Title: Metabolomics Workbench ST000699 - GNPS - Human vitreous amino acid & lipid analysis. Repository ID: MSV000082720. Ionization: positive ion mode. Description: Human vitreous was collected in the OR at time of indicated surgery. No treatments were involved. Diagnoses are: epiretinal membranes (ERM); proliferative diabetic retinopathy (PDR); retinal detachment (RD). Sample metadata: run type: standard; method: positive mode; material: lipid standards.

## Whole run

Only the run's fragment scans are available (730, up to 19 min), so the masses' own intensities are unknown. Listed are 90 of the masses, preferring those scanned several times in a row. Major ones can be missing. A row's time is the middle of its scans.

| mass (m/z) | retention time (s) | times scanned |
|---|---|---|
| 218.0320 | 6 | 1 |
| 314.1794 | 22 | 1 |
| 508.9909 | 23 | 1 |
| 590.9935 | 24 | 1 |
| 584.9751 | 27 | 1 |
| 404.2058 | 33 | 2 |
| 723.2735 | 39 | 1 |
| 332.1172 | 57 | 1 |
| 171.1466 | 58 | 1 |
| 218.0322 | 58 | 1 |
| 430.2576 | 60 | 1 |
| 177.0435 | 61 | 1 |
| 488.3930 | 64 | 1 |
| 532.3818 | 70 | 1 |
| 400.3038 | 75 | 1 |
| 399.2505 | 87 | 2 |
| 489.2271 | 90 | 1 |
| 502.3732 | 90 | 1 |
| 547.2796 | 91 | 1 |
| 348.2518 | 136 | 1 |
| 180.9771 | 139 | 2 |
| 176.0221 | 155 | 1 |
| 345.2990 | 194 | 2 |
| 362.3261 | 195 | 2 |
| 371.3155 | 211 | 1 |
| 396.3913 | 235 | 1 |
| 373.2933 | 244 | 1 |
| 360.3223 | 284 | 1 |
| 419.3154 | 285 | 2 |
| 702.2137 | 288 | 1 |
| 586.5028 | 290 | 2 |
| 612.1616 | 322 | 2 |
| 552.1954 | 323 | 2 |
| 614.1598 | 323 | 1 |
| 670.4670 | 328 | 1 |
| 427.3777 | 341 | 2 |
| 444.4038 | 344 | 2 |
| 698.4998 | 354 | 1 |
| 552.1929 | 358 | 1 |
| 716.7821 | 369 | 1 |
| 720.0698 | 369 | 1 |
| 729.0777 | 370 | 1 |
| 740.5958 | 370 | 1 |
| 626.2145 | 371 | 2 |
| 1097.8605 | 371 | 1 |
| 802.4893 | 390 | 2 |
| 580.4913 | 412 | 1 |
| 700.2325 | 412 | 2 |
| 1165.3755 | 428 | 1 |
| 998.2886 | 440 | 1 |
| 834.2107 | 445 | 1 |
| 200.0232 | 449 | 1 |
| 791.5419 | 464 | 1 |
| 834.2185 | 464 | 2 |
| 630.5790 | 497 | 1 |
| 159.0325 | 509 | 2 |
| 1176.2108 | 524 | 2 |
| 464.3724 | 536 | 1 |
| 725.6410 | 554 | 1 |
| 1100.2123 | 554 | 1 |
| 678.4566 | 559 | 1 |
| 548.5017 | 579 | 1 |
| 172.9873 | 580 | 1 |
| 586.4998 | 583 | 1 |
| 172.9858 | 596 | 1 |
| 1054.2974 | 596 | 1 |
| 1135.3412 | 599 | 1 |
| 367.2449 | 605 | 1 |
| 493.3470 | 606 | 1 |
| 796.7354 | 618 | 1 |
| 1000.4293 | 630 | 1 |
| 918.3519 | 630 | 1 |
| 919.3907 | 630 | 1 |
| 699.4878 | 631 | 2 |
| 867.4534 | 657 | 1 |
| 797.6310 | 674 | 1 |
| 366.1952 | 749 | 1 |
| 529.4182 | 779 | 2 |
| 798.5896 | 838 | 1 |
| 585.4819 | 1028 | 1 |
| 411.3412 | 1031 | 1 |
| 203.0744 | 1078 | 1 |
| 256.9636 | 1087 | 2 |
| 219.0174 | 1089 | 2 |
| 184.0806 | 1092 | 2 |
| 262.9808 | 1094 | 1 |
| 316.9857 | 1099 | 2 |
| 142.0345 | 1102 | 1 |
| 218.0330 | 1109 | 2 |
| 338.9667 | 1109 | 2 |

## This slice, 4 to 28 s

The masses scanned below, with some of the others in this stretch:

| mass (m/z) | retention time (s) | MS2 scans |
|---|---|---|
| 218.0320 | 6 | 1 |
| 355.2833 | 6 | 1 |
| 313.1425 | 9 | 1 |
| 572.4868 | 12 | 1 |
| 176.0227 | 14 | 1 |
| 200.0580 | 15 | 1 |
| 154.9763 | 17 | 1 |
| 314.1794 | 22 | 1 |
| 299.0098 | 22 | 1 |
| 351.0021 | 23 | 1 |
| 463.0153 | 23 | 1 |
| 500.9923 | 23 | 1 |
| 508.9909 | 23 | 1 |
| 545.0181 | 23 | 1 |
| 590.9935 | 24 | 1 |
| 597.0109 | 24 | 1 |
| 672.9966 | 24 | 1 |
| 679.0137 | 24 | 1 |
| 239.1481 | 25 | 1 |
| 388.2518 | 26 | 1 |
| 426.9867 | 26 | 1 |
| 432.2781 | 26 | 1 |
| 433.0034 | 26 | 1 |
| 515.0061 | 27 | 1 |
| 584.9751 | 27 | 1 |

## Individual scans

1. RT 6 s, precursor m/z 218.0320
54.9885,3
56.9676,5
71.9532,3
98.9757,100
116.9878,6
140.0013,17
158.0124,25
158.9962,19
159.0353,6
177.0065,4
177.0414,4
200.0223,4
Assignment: Probably not a sample metabolite as such: calcium adduct ion, CaC6H12NO5+.

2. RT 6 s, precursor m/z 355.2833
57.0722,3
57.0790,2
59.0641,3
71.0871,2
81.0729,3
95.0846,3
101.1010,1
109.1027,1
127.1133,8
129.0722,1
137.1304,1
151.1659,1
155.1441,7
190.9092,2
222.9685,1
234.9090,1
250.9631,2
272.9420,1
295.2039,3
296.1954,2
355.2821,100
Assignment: Ion formula C21H39O4+; adduct and structure open.

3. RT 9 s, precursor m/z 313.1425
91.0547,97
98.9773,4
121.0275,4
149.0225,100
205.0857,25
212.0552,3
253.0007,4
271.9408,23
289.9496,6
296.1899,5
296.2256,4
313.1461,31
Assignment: Likely Benzyl butyl phthalate, CCCCOC(=O)c1ccccc1C(=O)OCc1ccccc1 or a close isomer (C19H20O4, [M+H]+). Class: Benzene and substituted derivatives. This scan alone may not settle the call.
Annotated peaks: m/z 91.0547 C7H7+; m/z 149.0225 C8H5O3+ (C11H16O lost); m/z 205.0857 C12H13O3+ (C7H8O lost); m/z 313.1461 C19H21O4+ (precursor)

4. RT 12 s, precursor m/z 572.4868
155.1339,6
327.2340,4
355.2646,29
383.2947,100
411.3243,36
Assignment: Ion formula C33H66NO6+; adduct and structure open. This scan alone may not settle the call. Some main peaks are unassigned, so the spectrum may be mixed.

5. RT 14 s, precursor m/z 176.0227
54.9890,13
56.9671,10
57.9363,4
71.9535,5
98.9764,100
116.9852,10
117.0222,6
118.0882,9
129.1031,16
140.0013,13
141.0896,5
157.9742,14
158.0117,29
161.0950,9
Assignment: Probably not a sample metabolite as such: calcium adduct ion, CaC4H10NO4+.

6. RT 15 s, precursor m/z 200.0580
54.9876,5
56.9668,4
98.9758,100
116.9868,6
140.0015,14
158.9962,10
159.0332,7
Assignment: Probably not a sample metabolite as such: calcium adduct ion, CaC7H14NO3+.

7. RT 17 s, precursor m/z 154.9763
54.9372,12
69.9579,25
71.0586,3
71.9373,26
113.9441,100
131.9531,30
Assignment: Reads as inorganic or metal-containing ion.

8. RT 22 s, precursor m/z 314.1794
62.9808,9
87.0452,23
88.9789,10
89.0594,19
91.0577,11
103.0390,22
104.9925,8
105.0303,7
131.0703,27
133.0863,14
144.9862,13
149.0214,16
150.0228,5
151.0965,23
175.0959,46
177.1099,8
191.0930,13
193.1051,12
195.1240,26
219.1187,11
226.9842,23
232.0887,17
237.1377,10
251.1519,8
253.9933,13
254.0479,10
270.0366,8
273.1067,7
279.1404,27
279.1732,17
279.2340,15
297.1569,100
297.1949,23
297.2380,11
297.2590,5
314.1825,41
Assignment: Fragments with one fitting formula: 133.0863 C6H13O3+, 103.0390 C4H7O3+, 89.0594 C4H9O2+, 87.0452 C4H7O2+. No formula scored well. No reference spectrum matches.

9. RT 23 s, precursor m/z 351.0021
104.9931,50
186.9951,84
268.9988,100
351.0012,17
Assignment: Probably not a sample metabolite as such: salt cluster ion, C8H12O8Na5+.

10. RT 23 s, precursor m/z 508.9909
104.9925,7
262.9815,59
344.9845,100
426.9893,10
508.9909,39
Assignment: Reads as inorganic or metal-containing ion.

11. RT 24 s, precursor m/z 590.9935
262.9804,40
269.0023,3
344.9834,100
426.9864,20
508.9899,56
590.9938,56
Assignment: Reads as inorganic or metal-containing ion.

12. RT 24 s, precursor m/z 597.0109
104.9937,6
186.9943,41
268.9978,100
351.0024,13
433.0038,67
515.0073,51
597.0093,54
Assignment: Probably not a sample metabolite as such: salt cluster ion, C14H21O14Na8+.

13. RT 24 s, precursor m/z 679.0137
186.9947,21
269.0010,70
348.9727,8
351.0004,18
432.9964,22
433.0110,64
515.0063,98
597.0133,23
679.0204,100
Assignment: Probably not a sample metabolite as such: salt cluster ion, C16H24O16Na9+.

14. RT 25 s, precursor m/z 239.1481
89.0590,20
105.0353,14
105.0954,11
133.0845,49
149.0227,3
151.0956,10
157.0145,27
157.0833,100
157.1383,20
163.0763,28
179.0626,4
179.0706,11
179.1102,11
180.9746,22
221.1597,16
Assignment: Tentative composition C10H23O6+. This spectrum alone may not be enough to confirm it.

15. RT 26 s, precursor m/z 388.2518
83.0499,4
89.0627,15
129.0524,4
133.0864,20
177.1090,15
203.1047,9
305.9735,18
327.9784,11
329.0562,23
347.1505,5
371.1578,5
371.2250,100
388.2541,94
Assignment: Losses from the precursor: NH3 to 371.2250. Fragments with one fitting formula: 133.0864 C6H13O3+. No formula scored well. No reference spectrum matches.

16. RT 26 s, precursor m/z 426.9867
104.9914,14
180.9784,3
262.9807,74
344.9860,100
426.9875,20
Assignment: Reads as inorganic or metal-containing ion.

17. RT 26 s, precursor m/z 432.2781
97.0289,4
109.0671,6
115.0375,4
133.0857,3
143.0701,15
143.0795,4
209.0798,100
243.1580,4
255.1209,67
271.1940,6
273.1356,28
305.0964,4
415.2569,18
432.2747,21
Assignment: Tentative composition C18H42NO10+. This spectrum alone may not be enough to confirm it.
Structure candidates for C18H38O10 [M+NH4]+, most likely first: 41% Nonaethylene glycol, OCCOCCOCCOCCOCCOCCOCCOCCOCCO; 59% not listed
Annotated peaks: m/z 97.0289 C5H5O2+; m/z 143.0701 C7H11O3+; m/z 209.0798 C11H13O4+

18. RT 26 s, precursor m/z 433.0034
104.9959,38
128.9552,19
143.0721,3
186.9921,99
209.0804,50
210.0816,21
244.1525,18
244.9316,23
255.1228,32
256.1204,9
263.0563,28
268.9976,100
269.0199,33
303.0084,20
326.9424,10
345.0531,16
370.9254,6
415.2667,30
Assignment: Probably not a sample metabolite as such: salt cluster ion, C10H15O10Na6+. This scan alone may not settle the call.

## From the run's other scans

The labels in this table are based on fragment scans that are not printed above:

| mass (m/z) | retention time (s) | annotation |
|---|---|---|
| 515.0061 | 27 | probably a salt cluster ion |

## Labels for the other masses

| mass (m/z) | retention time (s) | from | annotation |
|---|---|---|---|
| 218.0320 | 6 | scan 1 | probably a calcium adduct ion |
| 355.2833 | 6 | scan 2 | probably C21H39O4+ |
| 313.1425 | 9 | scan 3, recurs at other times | likely Benzyl butyl phthalate or an isomer, C19H20O4 [M+H]+, usually a lab contaminant (perhaps background, or a peak's tail) |
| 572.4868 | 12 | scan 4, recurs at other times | probably C33H66NO6+ (the spectrum may be mixed) (perhaps background, or a peak's tail) |
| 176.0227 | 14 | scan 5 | probably a calcium adduct ion |
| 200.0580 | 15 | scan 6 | probably a calcium adduct ion |
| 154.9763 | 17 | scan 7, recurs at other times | probably an inorganic or metal-containing ion (perhaps background, or a peak's tail) |
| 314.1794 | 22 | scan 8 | unknown |
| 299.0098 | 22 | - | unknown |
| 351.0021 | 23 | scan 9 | probably a salt cluster ion |
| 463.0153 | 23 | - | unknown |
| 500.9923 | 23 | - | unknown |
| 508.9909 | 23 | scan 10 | probably an inorganic or metal-containing ion |
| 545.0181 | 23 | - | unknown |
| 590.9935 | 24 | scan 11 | probably an inorganic or metal-containing ion |
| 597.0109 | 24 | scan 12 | probably a salt cluster ion |
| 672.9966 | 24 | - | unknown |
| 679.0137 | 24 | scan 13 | probably a salt cluster ion |
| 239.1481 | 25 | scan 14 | tentatively C10H23O6+ |
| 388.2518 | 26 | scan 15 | unknown |
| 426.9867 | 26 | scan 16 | probably an inorganic or metal-containing ion |
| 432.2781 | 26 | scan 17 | tentatively C18H42NO10+ |
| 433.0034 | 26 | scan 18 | probably a salt cluster ion |
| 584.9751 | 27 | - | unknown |